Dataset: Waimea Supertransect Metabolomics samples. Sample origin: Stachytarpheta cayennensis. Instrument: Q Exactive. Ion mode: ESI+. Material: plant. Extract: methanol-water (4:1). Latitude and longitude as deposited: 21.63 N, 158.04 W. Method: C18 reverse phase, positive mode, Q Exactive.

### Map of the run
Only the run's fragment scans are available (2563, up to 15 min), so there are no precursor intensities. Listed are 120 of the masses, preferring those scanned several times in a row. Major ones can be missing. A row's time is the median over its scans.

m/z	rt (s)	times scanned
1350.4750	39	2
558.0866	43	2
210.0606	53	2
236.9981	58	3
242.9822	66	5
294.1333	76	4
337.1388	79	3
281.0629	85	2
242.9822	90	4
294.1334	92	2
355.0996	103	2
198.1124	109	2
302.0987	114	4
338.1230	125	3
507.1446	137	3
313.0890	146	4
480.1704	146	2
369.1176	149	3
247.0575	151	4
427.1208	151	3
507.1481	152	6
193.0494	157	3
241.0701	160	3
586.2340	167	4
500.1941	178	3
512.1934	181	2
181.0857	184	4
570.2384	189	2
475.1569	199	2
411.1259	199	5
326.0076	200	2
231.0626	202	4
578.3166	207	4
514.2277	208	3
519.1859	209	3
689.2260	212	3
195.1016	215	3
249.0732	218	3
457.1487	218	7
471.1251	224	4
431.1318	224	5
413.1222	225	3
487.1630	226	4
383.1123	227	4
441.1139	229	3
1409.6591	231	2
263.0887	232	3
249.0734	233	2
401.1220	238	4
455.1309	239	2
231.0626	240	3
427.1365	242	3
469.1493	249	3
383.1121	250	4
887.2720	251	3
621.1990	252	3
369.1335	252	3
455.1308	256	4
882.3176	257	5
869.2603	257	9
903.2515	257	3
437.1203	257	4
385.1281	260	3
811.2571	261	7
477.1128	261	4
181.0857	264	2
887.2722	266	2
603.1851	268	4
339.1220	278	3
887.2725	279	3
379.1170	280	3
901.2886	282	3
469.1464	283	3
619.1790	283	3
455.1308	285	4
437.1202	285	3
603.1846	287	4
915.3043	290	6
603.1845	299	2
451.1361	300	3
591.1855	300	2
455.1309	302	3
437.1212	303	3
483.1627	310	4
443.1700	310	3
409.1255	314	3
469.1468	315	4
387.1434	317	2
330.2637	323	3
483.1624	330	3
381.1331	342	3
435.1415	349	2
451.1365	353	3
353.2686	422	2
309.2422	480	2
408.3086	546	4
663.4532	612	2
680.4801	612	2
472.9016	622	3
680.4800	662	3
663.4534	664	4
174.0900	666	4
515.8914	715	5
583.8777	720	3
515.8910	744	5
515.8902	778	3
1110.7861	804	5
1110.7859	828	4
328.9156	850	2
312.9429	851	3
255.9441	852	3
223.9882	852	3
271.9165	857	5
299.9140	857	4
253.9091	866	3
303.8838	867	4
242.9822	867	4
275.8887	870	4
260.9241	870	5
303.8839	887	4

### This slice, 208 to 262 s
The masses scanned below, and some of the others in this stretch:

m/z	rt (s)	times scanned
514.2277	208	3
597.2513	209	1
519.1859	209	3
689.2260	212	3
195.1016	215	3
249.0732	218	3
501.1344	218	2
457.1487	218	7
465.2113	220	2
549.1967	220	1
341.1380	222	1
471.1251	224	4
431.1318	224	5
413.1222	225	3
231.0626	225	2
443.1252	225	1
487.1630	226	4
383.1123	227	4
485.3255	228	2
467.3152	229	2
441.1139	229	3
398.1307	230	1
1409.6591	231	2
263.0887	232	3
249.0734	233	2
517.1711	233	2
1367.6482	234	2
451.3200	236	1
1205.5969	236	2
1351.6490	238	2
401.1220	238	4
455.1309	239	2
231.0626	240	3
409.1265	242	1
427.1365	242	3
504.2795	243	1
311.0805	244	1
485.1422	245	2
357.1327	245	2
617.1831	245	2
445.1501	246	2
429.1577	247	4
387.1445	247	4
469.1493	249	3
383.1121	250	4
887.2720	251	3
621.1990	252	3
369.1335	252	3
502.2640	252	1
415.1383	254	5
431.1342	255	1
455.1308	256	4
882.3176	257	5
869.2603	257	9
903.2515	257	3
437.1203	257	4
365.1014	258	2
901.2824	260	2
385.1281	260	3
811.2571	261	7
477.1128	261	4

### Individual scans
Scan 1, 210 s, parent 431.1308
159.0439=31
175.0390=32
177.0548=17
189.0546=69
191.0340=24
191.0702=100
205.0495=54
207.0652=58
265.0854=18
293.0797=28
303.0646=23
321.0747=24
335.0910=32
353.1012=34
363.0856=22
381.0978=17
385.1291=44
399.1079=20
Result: Likely calcium adduct ion: CaC16H27N2O9+. (p = 0.72)

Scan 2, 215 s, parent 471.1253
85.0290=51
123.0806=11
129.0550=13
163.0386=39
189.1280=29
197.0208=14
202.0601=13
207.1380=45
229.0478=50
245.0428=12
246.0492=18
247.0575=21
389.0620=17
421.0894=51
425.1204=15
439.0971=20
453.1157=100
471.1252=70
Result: Likely formula C22H24O10 ([M+Na]+, ion C22H24NaO10+). This scan alone may not settle the call. (p = 0.79).
Peak formulas, by exact mass: 471.1252 C22H24NaO10+ (precursor); 453.1157 C22H22NaO9+ (loss of H2O); 425.1204 C21H22NaO8+ (loss of CH2O2); 247.0575 C11H12NaO5+; 245.0428 C11H10NaO5+; 229.0478 C11H10NaO4+; 207.1380 C13H19O2+; 202.0601 C10H11NaO3+•; 197.0208 C10H6NaO3+; 189.1280 C13H17O+; 163.0386 C9H7O3+; 129.0550 C6H9O3+; 123.0806 C8H11O+; 85.0290 C4H5O2+

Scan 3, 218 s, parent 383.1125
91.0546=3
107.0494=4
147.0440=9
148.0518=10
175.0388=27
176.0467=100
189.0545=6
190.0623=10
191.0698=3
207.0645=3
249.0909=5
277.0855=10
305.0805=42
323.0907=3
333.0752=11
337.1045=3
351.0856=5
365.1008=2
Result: Likely formula C21H18O7 ([M+H]+, ion C21H19O7+). (p = 0.74).
Peak formulas, by exact mass: 333.0752 C20H13O5+; 305.0805 C19H13O4+ (loss of C2H6O3); 277.0855 C18H13O3+; 249.0909 C17H13O2+; 189.0545 C11H9O3+; 176.0467 C10H8O3+•; 175.0388 C10H7O3+; 147.0440 C9H7O2+

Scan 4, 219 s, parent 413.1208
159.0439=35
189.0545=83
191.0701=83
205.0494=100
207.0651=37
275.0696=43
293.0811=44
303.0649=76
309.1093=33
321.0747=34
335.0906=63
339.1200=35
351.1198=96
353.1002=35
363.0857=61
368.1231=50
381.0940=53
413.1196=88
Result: Formula candidates: C20H22NaO8+ 0.64. Top candidate: [M+Na]+ of C20H22O8. Under C20H22NaO8+: fragment formulas: 381.0940 C19H18NaO7+, 353.1002 C18H18NaO6+, 351.1198 C19H20NaO5+, 339.1200 C18H20NaO5+, 335.0906 C18H16NaO5+, 321.0747 C17H14NaO5+, 309.1093 C17H18NaO4+, 303.0649 C19H11O4+, 293.0811 C18H13O4+, 207.0651 C11H11O4+, 205.0494 C11H9O4+, 191.0701 C11H11O3+, 189.0545 C11H9O3+, 159.0439 C10H7O2+. Neutral losses: C2H4O2 to 353.1002.

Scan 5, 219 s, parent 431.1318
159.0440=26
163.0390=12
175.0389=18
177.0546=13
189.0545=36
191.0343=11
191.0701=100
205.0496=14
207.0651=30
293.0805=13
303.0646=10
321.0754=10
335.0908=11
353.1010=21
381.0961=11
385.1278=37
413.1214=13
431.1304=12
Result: Likely calcium adduct ion: CaC16H27N2O9+. (p = 0.72)

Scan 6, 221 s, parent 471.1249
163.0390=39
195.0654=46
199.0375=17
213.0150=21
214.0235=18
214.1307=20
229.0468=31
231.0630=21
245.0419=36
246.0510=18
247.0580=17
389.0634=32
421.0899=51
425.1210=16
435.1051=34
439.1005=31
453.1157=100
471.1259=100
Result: Ion formula probably C22H24NaO10+. (p = 0.50).
Peak formulas, by exact mass: 471.1259 C22H24NaO10+ (precursor); 453.1157 C22H22NaO9+ (loss of H2O); 439.1005 C21H20NaO9+ (loss of CH4O); 425.1210 C21H22NaO8+ (loss of CH2O2); 247.0580 C11H12NaO5+; 246.0510 C11H11NaO5+•; 245.0419 C11H10NaO5+; 231.0630 C11H12NaO4+; 229.0468 C11H10NaO4+; 214.0235 C10H7NaO4+•; 199.0375 C10H8NaO3+; 195.0654 C10H11O4+; 163.0390 C9H7O3+

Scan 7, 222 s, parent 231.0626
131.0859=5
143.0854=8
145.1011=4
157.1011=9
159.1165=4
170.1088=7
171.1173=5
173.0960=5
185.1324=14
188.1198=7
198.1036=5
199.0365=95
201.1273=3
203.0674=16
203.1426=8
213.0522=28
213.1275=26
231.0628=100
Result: Likely formula C11H12O4 ([M+Na]+, ion C11H12NaO4+). This scan alone may not settle the call. (p = 0.79).
Peak formulas, by exact mass: 231.0628 C11H12NaO4+ (precursor); 213.0522 C11H10NaO3+ (loss of H2O); 203.0674 C10H12NaO3+ (loss of CO); 199.0365 C10H8NaO3+ (loss of CH4O)

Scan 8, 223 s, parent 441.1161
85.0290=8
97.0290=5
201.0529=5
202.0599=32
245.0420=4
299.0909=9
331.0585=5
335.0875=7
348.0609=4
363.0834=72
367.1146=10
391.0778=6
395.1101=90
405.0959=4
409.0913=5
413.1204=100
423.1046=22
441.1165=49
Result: Likely formula C21H22O9 ([M+Na]+, ion C21H22NaO9+). (p = 0.73).
Peak formulas, by exact mass: 441.1165 C21H22NaO9+ (precursor); 423.1046 C21H20NaO8+ (loss of H2O); 413.1204 C20H22NaO8+ (loss of CO); 409.0913 C20H18NaO8+ (loss of CH4O); 395.1101 C20H20NaO7+ (loss of CH2O2); 367.1146 C19H20NaO6+ (loss of C2H2O3); 363.0834 C19H16NaO6+ (loss of C2H6O3); 299.0909 C17H15O5+; 202.0599 C10H11NaO3+•; 201.0529 C10H10NaO3+; 97.0290 C5H5O2+; 85.0290 C4H5O2+

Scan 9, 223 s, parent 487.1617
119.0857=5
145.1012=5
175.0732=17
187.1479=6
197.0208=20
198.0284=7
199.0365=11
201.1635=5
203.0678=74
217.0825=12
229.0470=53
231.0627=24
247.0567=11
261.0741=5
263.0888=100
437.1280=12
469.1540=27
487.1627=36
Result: Formula candidates: C21H28N4NaO6S+ 0.13. Low-mass fragments fit 145.1012 C11H13+.

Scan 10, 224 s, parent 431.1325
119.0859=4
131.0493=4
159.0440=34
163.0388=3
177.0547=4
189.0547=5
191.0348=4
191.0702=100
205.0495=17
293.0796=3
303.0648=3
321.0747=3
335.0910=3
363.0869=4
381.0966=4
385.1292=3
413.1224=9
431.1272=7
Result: Likely calcium adduct ion: CaC16H27N2O9+. (p = 0.72)

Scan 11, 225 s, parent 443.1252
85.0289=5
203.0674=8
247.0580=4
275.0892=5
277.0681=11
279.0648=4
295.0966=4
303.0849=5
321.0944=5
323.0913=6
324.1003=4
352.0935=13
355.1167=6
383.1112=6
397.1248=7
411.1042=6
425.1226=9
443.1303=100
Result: Low-mass fragments fit 85.0289 C4H5O2+.

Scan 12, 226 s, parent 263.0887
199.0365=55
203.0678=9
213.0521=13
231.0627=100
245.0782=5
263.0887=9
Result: Ion formula probably C12H16NaO5+. Possibly formed in the source. (p = 0.88).
Peak formulas, by exact mass: 263.0887 C12H16NaO5+ (precursor); 245.0782 C12H14NaO4+ (loss of H2O); 231.0627 C11H12NaO4+ (loss of CH4O); 203.0678 C10H12NaO3+ (loss of C2H4O2)

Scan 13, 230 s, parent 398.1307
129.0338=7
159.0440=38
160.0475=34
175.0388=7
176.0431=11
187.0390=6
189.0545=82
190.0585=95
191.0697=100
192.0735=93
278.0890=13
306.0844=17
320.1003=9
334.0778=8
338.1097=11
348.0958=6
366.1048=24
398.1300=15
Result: The ion is C22H21O7+. The selected precursor is its M+1 isotope peak.

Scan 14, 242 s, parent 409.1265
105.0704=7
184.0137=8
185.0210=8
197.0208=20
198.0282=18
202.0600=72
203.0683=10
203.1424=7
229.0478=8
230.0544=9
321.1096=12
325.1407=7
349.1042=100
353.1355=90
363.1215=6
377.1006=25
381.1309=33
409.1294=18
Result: Formula candidates: C21H22NaO7+ 0.18. Neutral losses: CH4O to 377.1006. Low-mass fragments fit 105.0704 C8H9+.

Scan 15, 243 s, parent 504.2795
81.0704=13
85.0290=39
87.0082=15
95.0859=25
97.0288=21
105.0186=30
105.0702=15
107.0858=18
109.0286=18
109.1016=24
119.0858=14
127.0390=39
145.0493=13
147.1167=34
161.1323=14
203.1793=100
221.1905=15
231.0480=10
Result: Likely formula C24H38O10 ([M+NH4]+, ion C24H42NO10+). (p = 0.99). Class: Prenol lipids.
Peak formulas, by exact mass: 221.1905 C15H25O+; 203.1793 C15H23+; 161.1323 C12H17+; 147.1167 C11H15+; 145.0493 C6H9O4+; 127.0390 C6H7O3+; 119.0858 C9H11+; 109.1016 C8H13+; 109.0286 C6H5O2+; 107.0858 C8H11+; 105.0702 C8H9+; 105.0186 C3H5O4+; 97.0288 C5H5O2+; 95.0859 C7H11+; 87.0082 C3H3O3+; 85.0290 C4H5O2+; 81.0704 C6H9+

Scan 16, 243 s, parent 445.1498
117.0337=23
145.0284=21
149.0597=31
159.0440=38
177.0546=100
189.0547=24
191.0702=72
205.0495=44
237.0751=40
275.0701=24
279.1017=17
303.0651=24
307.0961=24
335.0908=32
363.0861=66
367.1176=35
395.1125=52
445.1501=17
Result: Formula candidates: C24H21N4O5+ 0.52. Under C24H21N4O5+: assigned product ions: 307.0961 C19H15O4+, 303.0651 C19H11O4+, 279.1017 C18H15O3+, 275.0701 C18H11O3+, 205.0495 C11H9O4+, 191.0702 C11H11O3+, 189.0547 C11H9O3+, 177.0546 C10H9O3+, 159.0440 C10H7O2+, 149.0597 C9H9O2+, 145.0284 C9H5O2+, 117.0337 C8H5O+.

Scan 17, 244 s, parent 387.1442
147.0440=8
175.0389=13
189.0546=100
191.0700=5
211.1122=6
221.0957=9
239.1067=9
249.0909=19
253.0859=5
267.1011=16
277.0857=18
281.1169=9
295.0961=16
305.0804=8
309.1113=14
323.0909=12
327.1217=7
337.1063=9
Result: Ion formula probably C21H23O7+. (p = 0.77).
Peak formulas, by exact mass: 323.0909 C19H15O5+; 305.0804 C19H13O4+; 295.0961 C18H15O4+ (loss of C3H8O3); 281.1169 C18H17O3+; 277.0857 C18H13O3+; 267.1011 C17H15O3+; 253.0859 C16H13O3+; 249.0909 C17H13O2+; 239.1067 C16H15O2+; 221.0957 C16H13O+; 211.1122 C15H15O+; 191.0700 C11H11O3+; 189.0546 C11H9O3+; 175.0389 C10H7O3+; 147.0440 C9H7O2+
Chance of each structure for C21H22O7 [M+H]+: C=C1C(=O)C23CC1(OC)CCC2C12C=CC(=O)C(C)(C(=O)O1)C2C3C(=O)OC: 0.14; something else: 0.86

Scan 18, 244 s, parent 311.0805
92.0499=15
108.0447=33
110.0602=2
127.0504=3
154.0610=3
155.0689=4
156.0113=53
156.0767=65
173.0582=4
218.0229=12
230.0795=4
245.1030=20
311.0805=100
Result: Putatively Sulfadimethoxine (C12H14N4O4S, [M+H]+): COc1cc(NS(=O)(=O)c2ccc(N)cc2)nc(OC)n1.
Peak formulas, by exact mass: 311.0805 C12H15N4O4S+ (precursor); 245.1030 C12H13N4O2+ (loss of H2O2S); 218.0229 C6H8N3O4S+ from *S(=O)(=O)Nc1cc(OC)nc(OC)n1; 156.0767 C6H10N3O2+ from *Nc1cc(OC)nc(OC)n1; 156.0113 C6H6NO2S+ from *S(=O)(=O)c1ccc(N)cc1; 154.0610 C6H8N3O2+ from *Nc1cc(OC)nc(OC)n1; 127.0504 C5H7N2O2+; 110.0602 C6H8NO+; 108.0447 C6H6NO+; 92.0499 C6H6N+ from *c1ccc(N)cc1

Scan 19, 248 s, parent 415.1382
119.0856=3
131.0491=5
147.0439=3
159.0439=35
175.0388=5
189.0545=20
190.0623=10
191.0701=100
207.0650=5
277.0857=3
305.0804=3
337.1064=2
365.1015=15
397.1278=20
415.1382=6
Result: The ion is C22H23O8+. (p = 1.00).
Peak formulas, by exact mass: 415.1382 C22H23O8+ (precursor); 397.1278 C22H21O7+ (loss of H2O); 365.1015 C21H17O6+; 207.0650 C11H11O4+; 191.0701 C11H11O3+; 190.0623 C11H10O3+•; 189.0545 C11H9O3+; 175.0388 C10H7O3+; 159.0439 C10H7O2+; 131.0491 C9H7O+

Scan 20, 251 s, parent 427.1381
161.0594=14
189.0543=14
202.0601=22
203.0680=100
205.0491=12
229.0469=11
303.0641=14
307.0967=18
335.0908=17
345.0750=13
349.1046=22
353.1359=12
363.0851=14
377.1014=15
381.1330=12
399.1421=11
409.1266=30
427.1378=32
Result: Likely calcium adduct ion: CaC18H26N3O5Na+. (p = 0.56)

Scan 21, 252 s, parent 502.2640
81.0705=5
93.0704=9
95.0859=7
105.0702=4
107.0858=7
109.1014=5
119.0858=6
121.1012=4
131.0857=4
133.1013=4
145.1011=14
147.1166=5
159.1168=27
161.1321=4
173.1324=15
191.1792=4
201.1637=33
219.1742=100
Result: Likely formula C24H36O10 ([M+NH4]+, ion C24H40NO10+). (p = 0.96). Class: Prenol lipids.
Peak formulas, by exact mass: 219.1742 C15H23O+; 201.1637 C15H21+; 191.1792 C14H23+; 173.1324 C13H17+; 161.1321 C12H17+; 159.1168 C12H15+; 147.1166 C11H15+; 145.1011 C11H13+; 133.1013 C10H13+; 119.0858 C9H11+; 109.1014 C8H13+; 107.0858 C8H11+; 95.0859 C7H11+; 93.0704 C7H9+; 81.0705 C6H9+

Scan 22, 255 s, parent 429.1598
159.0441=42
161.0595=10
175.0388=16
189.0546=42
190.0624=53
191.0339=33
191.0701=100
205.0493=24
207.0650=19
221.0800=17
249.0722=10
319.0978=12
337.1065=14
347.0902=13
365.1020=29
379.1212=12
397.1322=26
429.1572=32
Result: Likely calcium adduct ion: CaC16H34O8Cl+. (p = 0.55)

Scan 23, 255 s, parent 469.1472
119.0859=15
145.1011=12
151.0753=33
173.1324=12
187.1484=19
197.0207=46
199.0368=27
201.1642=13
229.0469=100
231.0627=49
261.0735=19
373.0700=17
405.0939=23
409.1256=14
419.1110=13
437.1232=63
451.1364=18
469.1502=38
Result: Low-mass fragments fit 173.1324 C13H17+, 145.1011 C11H13+, 119.0859 C9H11+.

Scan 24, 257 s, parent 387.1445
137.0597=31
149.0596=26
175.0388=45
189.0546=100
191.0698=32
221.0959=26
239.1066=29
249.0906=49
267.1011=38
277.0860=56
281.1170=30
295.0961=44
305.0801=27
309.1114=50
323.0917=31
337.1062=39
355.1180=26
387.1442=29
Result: Ion formula probably C21H23O7+. (p = 0.77).
Peak formulas, by exact mass: 387.1442 C21H23O7+ (precursor); 355.1180 C20H19O6+ (loss of CH4O); 323.0917 C19H15O5+; 295.0961 C18H15O4+ (loss of C3H8O3); 281.1170 C18H17O3+; 277.0860 C18H13O3+; 267.1011 C17H15O3+; 249.0906 C17H13O2+; 239.1066 C16H15O2+; 221.0959 C16H13O+; 191.0698 C11H11O3+; 189.0546 C11H9O3+; 175.0388 C10H7O3+; 149.0596 C9H9O2+; 137.0597 C8H9O2+
Chance of each structure for C21H22O7 [M+H]+: C=C1C(=O)C23CC1(OC)CCC2C12C=CC(=O)C(C)(C(=O)O1)C2C3C(=O)OC: 0.14; something else: 0.86

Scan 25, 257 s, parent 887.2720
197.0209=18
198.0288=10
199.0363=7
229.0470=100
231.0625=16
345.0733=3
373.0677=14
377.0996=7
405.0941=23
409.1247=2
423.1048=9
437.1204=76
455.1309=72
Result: Ion formula probably C44H48NaO18+. (p = 0.70).
Peak formulas, by exact mass: 455.1309 C22H24NaO9+; 437.1204 C22H22NaO8+; 423.1048 C21H20NaO8+; 405.0941 C21H18NaO7+; 377.0996 C20H18NaO6+; 373.0677 C20H14NaO6+; 231.0625 C11H12NaO4+; 229.0470 C11H10NaO4+; 199.0363 C10H8NaO3+; 197.0209 C10H6NaO3+

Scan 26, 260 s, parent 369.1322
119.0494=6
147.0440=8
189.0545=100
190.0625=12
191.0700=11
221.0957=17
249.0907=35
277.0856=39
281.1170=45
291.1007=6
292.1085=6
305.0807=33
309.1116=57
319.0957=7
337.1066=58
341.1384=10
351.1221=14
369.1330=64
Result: The ion is C21H21O6+. (p = 0.99).
Peak formulas, by exact mass: 369.1330 C21H21O6+ (precursor); 351.1221 C21H19O5+ (loss of H2O); 341.1384 C20H21O5+ (loss of CO); 337.1066 C20H17O5+ (loss of CH4O); 309.1116 C19H17O4+ (loss of C2H4O2); 305.0807 C19H13O4+; 281.1170 C18H17O3+ (loss of C3H4O3); 277.0856 C18H13O3+ (loss of C3H8O3); 249.0907 C17H13O2+; 221.0957 C16H13O+; 191.0700 C11H11O3+; 190.0625 C11H10O3+•; 189.0545 C11H9O3+; 147.0440 C9H7O2+; 119.0494 C8H7O+

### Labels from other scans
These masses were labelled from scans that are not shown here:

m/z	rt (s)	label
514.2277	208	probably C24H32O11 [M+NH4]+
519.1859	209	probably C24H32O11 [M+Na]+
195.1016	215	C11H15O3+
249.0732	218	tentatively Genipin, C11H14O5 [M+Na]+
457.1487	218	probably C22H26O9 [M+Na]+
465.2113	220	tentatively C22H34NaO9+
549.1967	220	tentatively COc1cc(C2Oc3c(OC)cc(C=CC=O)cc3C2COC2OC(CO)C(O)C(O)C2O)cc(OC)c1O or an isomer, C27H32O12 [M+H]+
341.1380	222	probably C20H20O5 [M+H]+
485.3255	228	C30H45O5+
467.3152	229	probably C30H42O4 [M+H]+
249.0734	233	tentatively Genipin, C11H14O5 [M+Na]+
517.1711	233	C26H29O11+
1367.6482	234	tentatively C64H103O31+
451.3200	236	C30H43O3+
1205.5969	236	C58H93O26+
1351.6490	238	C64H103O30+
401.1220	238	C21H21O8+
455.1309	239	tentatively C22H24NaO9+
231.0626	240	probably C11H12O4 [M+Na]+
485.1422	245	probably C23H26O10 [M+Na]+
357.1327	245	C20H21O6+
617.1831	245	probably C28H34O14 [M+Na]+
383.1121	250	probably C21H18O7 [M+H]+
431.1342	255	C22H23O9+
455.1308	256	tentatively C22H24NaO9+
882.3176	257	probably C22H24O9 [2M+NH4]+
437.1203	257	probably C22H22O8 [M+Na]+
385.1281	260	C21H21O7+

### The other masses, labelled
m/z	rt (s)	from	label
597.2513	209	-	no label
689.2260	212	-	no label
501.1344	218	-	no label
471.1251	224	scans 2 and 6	probably C22H24O10 [M+Na]+
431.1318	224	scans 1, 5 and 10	probably a calcium adduct ion
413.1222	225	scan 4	no label
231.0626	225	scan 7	probably C11H12O4 [M+Na]+
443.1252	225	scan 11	no label
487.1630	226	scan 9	no label
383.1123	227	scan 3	probably C21H18O7 [M+H]+
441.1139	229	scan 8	probably C21H22O9 [M+Na]+
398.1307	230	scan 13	perhaps an isotope peak of C22H21O7+
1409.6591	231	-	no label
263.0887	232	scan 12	tentatively C12H16NaO5+
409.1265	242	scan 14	no label
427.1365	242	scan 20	probably a calcium adduct ion
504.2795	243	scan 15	probably C24H38O10 [M+NH4]+
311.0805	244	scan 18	putatively Sulfadimethoxine, C12H14N4O4S [M+H]+, often an added standard
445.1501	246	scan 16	no label
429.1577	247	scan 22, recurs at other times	probably a calcium adduct ion (perhaps background, or a peak's tail)
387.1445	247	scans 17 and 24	tentatively C21H23O7+
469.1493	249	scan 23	no label
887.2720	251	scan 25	tentatively C44H48NaO18+
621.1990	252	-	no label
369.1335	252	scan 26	C21H21O6+
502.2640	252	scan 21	probably C24H36O10 [M+NH4]+
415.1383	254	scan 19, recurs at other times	C22H23O8+ (perhaps background, or a peak's tail)
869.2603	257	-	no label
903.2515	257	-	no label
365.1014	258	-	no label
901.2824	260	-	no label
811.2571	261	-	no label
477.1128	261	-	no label